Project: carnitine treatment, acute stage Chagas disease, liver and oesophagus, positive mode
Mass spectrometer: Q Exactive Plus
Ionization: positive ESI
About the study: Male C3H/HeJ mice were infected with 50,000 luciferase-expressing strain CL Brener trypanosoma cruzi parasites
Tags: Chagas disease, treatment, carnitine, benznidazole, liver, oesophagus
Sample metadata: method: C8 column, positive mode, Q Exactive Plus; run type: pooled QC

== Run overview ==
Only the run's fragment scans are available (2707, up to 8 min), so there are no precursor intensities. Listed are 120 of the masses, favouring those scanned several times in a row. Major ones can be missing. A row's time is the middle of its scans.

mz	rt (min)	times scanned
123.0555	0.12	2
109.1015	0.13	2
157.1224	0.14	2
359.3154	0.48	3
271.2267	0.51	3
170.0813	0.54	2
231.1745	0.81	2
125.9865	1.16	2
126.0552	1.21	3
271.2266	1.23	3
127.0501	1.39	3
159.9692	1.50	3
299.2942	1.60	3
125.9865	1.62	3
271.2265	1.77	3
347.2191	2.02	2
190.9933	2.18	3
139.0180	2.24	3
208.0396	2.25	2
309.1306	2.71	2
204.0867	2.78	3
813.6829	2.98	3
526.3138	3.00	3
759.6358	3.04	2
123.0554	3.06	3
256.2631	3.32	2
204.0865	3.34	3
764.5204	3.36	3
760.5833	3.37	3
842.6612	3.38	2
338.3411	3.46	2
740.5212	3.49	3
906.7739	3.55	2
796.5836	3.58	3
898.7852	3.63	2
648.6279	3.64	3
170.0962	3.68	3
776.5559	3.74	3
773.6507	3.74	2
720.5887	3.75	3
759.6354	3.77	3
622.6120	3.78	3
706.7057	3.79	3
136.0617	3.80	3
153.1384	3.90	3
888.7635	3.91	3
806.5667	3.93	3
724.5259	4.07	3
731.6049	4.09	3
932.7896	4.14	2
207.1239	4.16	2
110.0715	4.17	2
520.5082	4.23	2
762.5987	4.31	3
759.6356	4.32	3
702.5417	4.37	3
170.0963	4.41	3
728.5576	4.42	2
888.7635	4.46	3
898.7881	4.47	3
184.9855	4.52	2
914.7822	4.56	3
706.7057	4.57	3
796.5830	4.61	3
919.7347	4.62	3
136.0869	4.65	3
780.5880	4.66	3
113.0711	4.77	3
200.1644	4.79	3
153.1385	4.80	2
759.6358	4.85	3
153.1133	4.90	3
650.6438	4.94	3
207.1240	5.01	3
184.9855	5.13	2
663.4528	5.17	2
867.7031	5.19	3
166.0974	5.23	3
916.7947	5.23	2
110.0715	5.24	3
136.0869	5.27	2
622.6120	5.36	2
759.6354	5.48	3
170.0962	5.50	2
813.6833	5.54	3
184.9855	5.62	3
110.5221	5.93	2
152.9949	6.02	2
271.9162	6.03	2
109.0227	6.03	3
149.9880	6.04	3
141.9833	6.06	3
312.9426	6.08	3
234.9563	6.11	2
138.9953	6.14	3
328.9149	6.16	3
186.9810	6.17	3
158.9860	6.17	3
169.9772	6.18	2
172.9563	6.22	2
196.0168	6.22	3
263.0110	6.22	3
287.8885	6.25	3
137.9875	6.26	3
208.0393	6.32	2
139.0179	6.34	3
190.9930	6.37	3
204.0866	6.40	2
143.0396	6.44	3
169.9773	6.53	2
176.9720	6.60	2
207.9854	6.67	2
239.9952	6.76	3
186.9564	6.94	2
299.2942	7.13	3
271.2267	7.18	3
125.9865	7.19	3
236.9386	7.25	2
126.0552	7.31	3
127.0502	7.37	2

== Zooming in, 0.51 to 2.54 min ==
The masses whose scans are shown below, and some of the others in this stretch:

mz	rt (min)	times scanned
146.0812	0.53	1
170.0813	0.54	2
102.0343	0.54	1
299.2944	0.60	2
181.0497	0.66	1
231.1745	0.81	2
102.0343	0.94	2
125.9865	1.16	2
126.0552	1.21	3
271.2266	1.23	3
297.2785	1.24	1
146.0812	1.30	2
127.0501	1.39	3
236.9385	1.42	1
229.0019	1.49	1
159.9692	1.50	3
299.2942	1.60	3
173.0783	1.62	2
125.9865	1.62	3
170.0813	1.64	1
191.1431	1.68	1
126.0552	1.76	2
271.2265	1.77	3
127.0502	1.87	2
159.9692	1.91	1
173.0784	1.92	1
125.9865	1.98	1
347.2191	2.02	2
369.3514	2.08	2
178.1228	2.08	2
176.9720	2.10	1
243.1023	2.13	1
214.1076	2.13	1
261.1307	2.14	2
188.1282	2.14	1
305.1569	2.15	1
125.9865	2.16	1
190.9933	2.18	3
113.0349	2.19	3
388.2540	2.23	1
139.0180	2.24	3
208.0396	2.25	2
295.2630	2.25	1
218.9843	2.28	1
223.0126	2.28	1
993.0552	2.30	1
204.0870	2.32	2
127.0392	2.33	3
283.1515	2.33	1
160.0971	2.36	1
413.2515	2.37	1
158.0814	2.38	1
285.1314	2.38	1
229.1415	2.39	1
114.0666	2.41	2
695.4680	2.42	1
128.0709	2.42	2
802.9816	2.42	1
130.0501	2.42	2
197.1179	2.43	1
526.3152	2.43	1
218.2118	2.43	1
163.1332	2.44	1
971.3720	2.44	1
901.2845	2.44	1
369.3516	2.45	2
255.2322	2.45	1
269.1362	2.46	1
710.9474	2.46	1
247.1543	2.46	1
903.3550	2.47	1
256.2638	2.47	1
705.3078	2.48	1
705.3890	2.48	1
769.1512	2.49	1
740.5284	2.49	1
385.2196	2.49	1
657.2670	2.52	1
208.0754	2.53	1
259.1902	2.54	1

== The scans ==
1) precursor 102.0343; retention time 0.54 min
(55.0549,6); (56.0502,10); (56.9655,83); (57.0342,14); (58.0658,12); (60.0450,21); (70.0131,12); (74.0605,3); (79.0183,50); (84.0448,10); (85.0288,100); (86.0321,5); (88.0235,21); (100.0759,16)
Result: Unknown.

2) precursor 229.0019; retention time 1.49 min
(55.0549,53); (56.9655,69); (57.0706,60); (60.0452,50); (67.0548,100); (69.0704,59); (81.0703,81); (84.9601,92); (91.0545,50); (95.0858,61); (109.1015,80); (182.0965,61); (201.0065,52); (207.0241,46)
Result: Neutral losses: CO to 201.0065.

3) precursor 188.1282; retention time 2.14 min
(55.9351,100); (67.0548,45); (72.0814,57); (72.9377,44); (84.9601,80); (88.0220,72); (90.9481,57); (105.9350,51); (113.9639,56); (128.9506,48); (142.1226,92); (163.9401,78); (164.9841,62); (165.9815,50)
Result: Likely formula C9H17NO3 ([M+H]+, ion C9H18NO3+). Some main peaks are unassigned, so the spectrum may be mixed.

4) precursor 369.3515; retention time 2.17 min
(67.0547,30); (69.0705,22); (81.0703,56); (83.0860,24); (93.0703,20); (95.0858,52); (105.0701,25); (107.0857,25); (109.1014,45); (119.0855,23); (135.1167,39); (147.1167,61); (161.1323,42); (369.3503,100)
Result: Composition C27H45+; not identified further.
Peak assignments:
- 369.3503 precursor
- 161.1323 C12H17+
- 147.1167 C11H15+
- 135.1167 C10H15+
- 119.0855 C9H11+
- 109.1014 C8H13+
- 107.0857 C8H11+
- 105.0701 C8H9+
- 95.0858 C7H11+
- 93.0703 C7H9+
- 83.0860 C6H11+
- 81.0703 C6H9+
- 69.0705 C5H9+
- 67.0547 C5H7+

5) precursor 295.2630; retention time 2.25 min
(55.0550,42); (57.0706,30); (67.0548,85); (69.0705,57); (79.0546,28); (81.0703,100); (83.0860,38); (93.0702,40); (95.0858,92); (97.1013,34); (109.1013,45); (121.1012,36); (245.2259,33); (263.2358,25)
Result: Composition C19H35O2+; not identified further.
Peak assignments:
- 245.2259 C18H29+
- 121.1012 C9H13+
- 109.1013 C8H13+
- 97.1013 C7H13+
- 95.0858 C7H11+
- 93.0702 C7H9+
- 83.0860 C6H11+
- 81.0703 C6H9+
- 79.0546 C6H7+
- 69.0705 C5H9+
- 67.0548 C5H7+
- 57.0706 C4H9+
- 55.0550 C4H7+

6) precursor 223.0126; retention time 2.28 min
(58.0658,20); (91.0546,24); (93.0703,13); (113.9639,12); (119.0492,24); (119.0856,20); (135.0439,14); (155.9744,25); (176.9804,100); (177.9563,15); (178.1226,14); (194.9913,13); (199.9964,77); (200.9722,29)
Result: Neutral losses: C2H7N to 177.9563.

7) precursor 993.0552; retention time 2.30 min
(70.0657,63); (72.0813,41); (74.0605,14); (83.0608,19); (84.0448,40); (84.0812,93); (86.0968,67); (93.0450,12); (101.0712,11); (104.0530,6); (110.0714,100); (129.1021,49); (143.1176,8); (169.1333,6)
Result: By mass alone: 129.1021 C6H13N2O+, 110.0714 C5H8N3+, 101.0712 C4H9N2O+, 93.0450 C5H5N2+, 86.0968 C5H12N+, 84.0812 C5H10N+, 84.0448 C4H6NO+, 83.0608 C4H7N2+, 74.0605 C3H8NO+, 72.0813 C4H10N+, 70.0657 C4H8N+.

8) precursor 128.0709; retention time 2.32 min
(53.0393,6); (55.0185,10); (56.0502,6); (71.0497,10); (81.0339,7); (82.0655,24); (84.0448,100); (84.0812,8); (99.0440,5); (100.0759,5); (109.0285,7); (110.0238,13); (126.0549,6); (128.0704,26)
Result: Composition C6H10NO2+; not identified further.
Peak assignments:
- 128.0704 precursor
- 100.0759 C5H10NO+ (loss of CO)
- 99.0440 C5H7O2+ (loss of CH3N)
- 84.0812 C5H10N+ (loss of CO2)
- 84.0448 C4H6NO+ (loss of C2H4O)
- 82.0655 C5H8N+ (loss of CH2O2)
- 81.0339 C5H5O+ (loss of CH5NO)
- 71.0497 C4H7O+ (loss of C2H3NO)
- 56.0502 C3H6N+ (loss of C3H4O2)
- 55.0185 C3H3O+ (loss of C3H7NO)
- 53.0393 C4H5+ (loss of C2H5NO2)

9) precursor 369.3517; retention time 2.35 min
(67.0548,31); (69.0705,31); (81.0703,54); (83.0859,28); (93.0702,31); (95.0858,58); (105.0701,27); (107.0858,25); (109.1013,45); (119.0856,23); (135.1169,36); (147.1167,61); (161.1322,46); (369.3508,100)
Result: Composition C27H45+; not identified further. Likely class: Steroids and steroid derivatives.
Peak assignments:
- 369.3508 precursor
- 161.1322 C12H17+
- 147.1167 C11H15+
- 135.1169 C10H15+
- 119.0856 C9H11+
- 109.1013 C8H13+
- 107.0858 C8H11+
- 105.0701 C8H9+
- 95.0858 C7H11+
- 93.0702 C7H9+
- 83.0859 C6H11+
- 81.0703 C6H9+
- 69.0705 C5H9+
- 67.0548 C5H7+

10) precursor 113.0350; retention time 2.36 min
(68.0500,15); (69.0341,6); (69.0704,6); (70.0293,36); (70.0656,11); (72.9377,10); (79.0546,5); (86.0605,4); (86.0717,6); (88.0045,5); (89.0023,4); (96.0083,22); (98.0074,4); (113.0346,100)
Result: Tentatively Uracil, O=c1cc[nH]c(=O)[nH]1 (C4H4N2O2, [M+H]+).

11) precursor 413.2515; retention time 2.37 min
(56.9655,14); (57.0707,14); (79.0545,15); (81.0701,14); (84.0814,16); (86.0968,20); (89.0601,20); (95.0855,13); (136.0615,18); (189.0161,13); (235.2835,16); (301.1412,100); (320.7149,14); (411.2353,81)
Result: By mass alone: 95.0855 C7H11+, 89.0601 C4H9O2+, 86.0968 C5H12N+, 84.0814 C5H10N+, 81.0701 C6H9+, 79.0545 C6H7+.

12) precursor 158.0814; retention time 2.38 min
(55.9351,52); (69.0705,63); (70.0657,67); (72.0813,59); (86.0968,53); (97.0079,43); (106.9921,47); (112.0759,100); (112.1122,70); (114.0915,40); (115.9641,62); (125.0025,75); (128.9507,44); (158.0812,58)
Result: Composition C7H12NO3+; not identified further.
Peak assignments:
- 158.0812 precursor
- 114.0915 C6H12NO+ (loss of CO2)
- 112.0759 C6H10NO+ (loss of CH2O2)
- 86.0968 C5H12N+ (loss of C2O3)
- 72.0813 C4H10N+ (loss of C3H2O3)
- 70.0657 C4H8N+ (loss of C3H4O3)
- 69.0705 C5H9+ (loss of C2H3NO3)

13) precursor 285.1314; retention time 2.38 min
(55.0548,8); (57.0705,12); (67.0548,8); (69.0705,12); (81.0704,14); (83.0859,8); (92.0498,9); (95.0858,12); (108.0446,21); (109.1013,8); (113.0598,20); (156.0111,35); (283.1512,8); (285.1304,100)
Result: By mass alone: 113.0598 C6H9O2+, 109.1013 C8H13+, 108.0446 C6H6NO+, 95.0858 C7H11+, 92.0498 C6H6N+, 83.0859 C6H11+, 81.0704 C6H9+, 69.0705 C5H9+, 67.0548 C5H7+, 55.0548 C4H7+.

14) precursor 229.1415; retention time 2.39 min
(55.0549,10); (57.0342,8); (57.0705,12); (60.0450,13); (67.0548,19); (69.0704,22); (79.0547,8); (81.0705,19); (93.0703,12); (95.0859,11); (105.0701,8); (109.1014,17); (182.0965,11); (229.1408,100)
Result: By mass alone: 57.0705 C4H9+.

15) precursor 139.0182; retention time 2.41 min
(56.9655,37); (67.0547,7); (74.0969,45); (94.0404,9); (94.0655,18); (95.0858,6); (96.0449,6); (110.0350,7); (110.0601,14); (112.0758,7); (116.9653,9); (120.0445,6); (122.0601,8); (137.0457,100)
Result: No annotation.

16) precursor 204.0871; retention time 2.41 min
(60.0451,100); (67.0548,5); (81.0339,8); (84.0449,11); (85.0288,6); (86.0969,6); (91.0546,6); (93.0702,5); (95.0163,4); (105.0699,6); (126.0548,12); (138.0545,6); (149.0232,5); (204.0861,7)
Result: Composition C8H14NO5+; not identified further.
Chance of each structure for C8H15NO6 [M+H-H2O]+:
- N-Acetyl-glucopyranosylamine, CC(=O)NC1OC(CO)C(O)C(O)C1O (7%)
- N-acetylglucosamine, CC(=O)NC1C(O)OC(CO)C(O)C1O (3%)
- something else (90%)
Peak assignments:
- 204.0861 precursor
- 138.0545 C7H8NO2+
- 126.0548 C6H8NO2+ (loss of C2H6O3)
- 93.0702 C7H9+
- 91.0546 C7H7+
- 86.0969 C5H12N+
- 85.0288 C4H5O2+
- 84.0449 C4H6NO+
- 81.0339 C5H5O+
- 67.0548 C5H7+
- 60.0451 C2H6NO+

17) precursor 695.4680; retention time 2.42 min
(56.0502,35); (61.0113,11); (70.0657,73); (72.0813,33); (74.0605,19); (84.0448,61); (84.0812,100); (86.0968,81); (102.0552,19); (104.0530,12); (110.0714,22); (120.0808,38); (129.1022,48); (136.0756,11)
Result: By mass alone: 136.0756 C8H10NO+, 129.1022 C6H13N2O+, 120.0808 C8H10N+, 110.0714 C5H8N3+, 102.0552 C4H8NO2+, 86.0968 C5H12N+, 84.0812 C5H10N+, 84.0448 C4H6NO+, 74.0605 C3H8NO+, 72.0813 C4H10N+, 70.0657 C4H8N+.

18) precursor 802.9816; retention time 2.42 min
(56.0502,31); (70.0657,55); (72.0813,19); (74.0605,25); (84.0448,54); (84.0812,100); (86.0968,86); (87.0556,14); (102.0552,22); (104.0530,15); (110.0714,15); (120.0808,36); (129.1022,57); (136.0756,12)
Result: By mass alone: 136.0756 C8H10NO+, 129.1022 C6H13N2O+, 120.0808 C8H10N+, 110.0714 C5H8N3+, 102.0552 C4H8NO2+, 87.0556 C3H7N2O+, 86.0968 C5H12N+, 84.0812 C5H10N+, 84.0448 C4H6NO+, 74.0605 C3H8NO+, 72.0813 C4H10N+, 70.0657 C4H8N+.

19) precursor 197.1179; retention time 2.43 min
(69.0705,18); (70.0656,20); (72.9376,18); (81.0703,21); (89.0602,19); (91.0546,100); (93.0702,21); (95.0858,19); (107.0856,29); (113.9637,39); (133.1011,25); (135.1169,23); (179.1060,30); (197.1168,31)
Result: Neutral losses: CH2O2 + H2O to 133.1011. By mass alone: 135.1169 C10H15+, 133.1011 C10H13+, 107.0856 C8H11+, 95.0858 C7H11+, 93.0702 C7H9+, 91.0546 C7H7+, 89.0602 C4H9O2+, 81.0703 C6H9+, 69.0705 C5H9+.

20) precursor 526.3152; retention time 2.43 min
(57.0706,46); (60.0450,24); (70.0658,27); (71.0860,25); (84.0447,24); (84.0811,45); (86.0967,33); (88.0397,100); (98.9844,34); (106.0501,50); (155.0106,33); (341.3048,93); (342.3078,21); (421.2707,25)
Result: Lipid LPS 18:0 (C24H48NO9P, [M+H]+); chains and positions are not fixed.
Peak assignments:
- 421.2707 C21H42O6P+
- 341.3048 C21H41O3+
- 155.0106 C3H8O5P+
- 106.0501 C3H8NO3+
- 98.9844 H4O4P+
- 88.0397 C3H6NO2+
- 86.0967 C5H12N+
- 84.0811 C5H10N+
- 84.0447 C4H6NO+
- 71.0860 C5H11+
- 70.0658 C4H8N+
- 60.0450 C2H6NO+
- 57.0706 C4H9+

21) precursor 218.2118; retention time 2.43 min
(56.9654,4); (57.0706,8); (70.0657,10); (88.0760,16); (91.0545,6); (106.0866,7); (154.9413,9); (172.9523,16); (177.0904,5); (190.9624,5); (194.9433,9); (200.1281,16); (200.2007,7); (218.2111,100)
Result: Best ion formula, uncertain: C12H28NO2+. A better scan would help confirm this.

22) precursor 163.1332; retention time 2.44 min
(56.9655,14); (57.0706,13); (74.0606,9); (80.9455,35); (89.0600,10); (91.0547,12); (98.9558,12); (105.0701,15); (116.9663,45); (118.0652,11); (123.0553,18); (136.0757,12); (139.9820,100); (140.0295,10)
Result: Best ion formula, uncertain: C8H19O3+. A better scan would help confirm this. Some main peaks are unassigned, so the spectrum may be mixed.

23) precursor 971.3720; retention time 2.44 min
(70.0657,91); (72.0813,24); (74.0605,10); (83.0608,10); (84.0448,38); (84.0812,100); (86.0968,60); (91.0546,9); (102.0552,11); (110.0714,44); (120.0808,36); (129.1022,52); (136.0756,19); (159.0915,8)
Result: By mass alone: 159.0915 C10H11N2+, 136.0756 C8H10NO+, 129.1022 C6H13N2O+, 120.0808 C8H10N+, 110.0714 C5H8N3+, 102.0552 C4H8NO2+, 91.0546 C7H7+, 86.0968 C5H12N+, 84.0812 C5H10N+, 84.0448 C4H6NO+, 83.0608 C4H7N2+, 74.0605 C3H8NO+, 72.0813 C4H10N+, 70.0657 C4H8N+.

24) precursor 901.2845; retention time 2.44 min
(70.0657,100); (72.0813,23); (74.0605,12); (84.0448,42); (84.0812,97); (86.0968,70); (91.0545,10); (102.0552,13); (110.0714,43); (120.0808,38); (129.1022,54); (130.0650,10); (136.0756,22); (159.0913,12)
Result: By mass alone: 136.0756 C8H10NO+, 130.0650 C9H8N+, 129.1022 C6H13N2O+, 120.0808 C8H10N+, 110.0714 C5H8N3+, 102.0552 C4H8NO2+, 91.0545 C7H7+, 86.0968 C5H12N+, 84.0812 C5H10N+, 84.0448 C4H6NO+, 74.0605 C3H8NO+, 72.0813 C4H10N+, 70.0657 C4H8N+.

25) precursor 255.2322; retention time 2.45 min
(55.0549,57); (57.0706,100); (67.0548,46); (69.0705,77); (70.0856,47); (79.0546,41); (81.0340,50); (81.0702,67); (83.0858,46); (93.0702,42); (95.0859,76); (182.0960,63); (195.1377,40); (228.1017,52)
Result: Composition C16H31O2+; not identified further.
Peak assignments:
- 95.0859 C7H11+
- 93.0702 C7H9+
- 83.0858 C6H11+
- 81.0702 C6H9+
- 81.0340 C5H5O+
- 79.0546 C6H7+
- 69.0705 C5H9+
- 67.0548 C5H7+
- 57.0706 C4H9+
- 55.0549 C4H7+

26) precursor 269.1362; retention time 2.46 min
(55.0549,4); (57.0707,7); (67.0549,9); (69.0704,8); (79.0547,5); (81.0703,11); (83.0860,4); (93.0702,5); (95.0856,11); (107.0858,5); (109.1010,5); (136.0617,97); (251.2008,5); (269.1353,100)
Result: By mass alone: 136.0617 C5H6N5+, 109.1010 C8H13+, 95.0856 C7H11+, 81.0703 C6H9+, 79.0547 C6H7+, 69.0704 C5H9+, 67.0549 C5H7+. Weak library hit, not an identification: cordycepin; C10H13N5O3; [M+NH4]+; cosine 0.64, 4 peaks.

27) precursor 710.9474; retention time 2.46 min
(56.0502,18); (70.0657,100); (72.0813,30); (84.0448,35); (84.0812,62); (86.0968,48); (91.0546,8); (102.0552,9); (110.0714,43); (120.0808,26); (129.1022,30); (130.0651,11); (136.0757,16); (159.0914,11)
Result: By mass alone: 136.0757 C8H10NO+, 130.0651 C9H8N+, 129.1022 C6H13N2O+, 120.0808 C8H10N+, 110.0714 C5H8N3+, 102.0552 C4H8NO2+, 91.0546 C7H7+, 86.0968 C5H12N+, 84.0812 C5H10N+, 84.0448 C4H6NO+, 72.0813 C4H10N+, 70.0657 C4H8N+.

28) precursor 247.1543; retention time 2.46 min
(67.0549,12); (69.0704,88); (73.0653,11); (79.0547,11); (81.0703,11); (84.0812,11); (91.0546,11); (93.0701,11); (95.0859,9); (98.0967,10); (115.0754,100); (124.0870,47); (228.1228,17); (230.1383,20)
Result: By mass alone: 124.0870 C6H10N3+, 115.0754 C6H11O2+, 98.0967 C6H12N+, 95.0859 C7H11+, 84.0812 C5H10N+, 81.0703 C6H9+, 73.0653 C4H9O+, 69.0704 C5H9+.

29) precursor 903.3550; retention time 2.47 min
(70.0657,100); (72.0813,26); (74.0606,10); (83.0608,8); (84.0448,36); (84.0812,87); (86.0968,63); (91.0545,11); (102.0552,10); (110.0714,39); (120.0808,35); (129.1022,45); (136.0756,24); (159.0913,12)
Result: By mass alone: 136.0756 C8H10NO+, 129.1022 C6H13N2O+, 120.0808 C8H10N+, 110.0714 C5H8N3+, 102.0552 C4H8NO2+, 91.0545 C7H7+, 86.0968 C5H12N+, 84.0812 C5H10N+, 84.0448 C4H6NO+, 83.0608 C4H7N2+, 74.0606 C3H8NO+, 72.0813 C4H10N+, 70.0657 C4H8N+.

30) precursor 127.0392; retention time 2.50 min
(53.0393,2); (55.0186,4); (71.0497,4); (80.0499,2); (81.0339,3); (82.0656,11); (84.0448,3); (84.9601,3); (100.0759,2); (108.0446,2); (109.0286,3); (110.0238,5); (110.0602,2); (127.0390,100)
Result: Best ion formula, uncertain: C6H7O3+.

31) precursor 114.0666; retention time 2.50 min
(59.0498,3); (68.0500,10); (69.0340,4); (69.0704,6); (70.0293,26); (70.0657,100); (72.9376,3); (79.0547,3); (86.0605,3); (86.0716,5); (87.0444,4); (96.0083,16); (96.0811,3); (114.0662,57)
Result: Likely formula C4H7N3O ([M+H]+, ion C4H8N3O+).

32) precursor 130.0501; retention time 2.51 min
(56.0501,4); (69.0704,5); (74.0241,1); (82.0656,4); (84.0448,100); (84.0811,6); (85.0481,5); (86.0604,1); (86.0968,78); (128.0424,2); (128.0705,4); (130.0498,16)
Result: [M+H]+ of C5H7NO3; probably Pyroglutamic acid, O=C1CCC(C(=O)O)N1 or a near isomer.
Chance of each structure for C5H7NO3 [M+H]+:
- Pyroglutamic acid, O=C1CCC(C(=O)O)N1 (39%)
- 4-hydroxy-2,3-dihydro-1H-pyrrole-2-carboxylic acid, O=C(O)C1CC(O)=CN1 (3%)
- something else (58%)
Peak assignments:
- 130.0498 precursor
- 84.0448 C4H6NO+ (loss of CH2O2)

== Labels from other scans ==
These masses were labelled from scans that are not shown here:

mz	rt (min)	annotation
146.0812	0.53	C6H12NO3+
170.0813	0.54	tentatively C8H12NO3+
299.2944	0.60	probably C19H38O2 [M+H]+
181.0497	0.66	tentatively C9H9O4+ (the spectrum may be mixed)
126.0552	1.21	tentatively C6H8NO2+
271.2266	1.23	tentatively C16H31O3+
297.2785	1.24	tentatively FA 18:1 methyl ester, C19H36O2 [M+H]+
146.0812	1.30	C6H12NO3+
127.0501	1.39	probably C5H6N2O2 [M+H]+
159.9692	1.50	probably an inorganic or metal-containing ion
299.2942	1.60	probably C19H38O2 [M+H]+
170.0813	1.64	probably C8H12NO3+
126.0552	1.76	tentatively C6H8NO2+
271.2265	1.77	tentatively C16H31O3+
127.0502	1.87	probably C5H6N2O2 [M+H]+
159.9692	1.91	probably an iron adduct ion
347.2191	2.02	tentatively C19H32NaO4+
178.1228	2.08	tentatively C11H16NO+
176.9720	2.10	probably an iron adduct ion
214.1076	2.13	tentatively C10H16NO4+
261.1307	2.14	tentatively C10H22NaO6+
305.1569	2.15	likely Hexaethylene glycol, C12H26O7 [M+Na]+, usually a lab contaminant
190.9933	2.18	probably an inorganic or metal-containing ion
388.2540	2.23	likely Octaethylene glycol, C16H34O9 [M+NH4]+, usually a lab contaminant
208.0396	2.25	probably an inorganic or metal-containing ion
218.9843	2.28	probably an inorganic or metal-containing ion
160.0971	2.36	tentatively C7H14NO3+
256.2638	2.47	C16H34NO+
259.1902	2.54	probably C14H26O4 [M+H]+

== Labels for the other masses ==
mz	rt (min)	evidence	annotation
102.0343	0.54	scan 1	unlabelled
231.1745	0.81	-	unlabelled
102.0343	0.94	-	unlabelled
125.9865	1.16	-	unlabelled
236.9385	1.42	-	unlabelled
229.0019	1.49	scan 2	unlabelled
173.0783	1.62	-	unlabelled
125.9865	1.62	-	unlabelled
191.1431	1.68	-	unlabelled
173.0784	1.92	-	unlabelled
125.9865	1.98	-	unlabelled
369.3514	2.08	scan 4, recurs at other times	C27H45+ (perhaps background, or a peak's tail)
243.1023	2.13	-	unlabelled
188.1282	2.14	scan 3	probably C9H17NO3 [M+H]+ (the spectrum may be mixed)
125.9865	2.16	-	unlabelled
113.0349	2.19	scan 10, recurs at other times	tentatively Uracil, C4H4N2O2 [M+H]+ (perhaps background, or a peak's tail)
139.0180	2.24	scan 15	unlabelled
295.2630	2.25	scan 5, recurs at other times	C19H35O2+ (perhaps background, or a peak's tail)
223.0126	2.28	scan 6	unlabelled
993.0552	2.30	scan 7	unlabelled
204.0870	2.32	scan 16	C8H14NO5+
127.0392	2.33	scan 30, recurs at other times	tentatively C6H7O3+ (perhaps background, or a peak's tail)
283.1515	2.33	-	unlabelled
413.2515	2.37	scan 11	unlabelled
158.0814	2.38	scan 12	C7H12NO3+
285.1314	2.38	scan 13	unlabelled
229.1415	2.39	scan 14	unlabelled
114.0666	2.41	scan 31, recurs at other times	probably C4H7N3O [M+H]+ (perhaps background, or a peak's tail)
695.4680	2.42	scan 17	unlabelled
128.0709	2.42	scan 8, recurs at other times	C6H10NO2+ (perhaps background, or a peak's tail)
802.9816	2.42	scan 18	unlabelled
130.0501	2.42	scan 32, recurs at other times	likely Pyroglutamic acid or an isomer, C5H7NO3 [M+H]+ (perhaps background, or a peak's tail)
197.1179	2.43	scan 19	unlabelled
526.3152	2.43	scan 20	LPS 18:0, C24H48NO9P [M+H]+
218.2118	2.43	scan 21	tentatively C12H28NO2+
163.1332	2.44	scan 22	tentatively C8H19O3+ (the spectrum may be mixed)
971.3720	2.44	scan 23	unlabelled
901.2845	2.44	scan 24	unlabelled
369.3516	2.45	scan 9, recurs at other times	C27H45+ (perhaps background, or a peak's tail)
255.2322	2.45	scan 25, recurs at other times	C16H31O2+ (perhaps background, or a peak's tail)
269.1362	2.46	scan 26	unlabelled
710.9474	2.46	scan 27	unlabelled
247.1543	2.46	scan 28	unlabelled
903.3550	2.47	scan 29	unlabelled
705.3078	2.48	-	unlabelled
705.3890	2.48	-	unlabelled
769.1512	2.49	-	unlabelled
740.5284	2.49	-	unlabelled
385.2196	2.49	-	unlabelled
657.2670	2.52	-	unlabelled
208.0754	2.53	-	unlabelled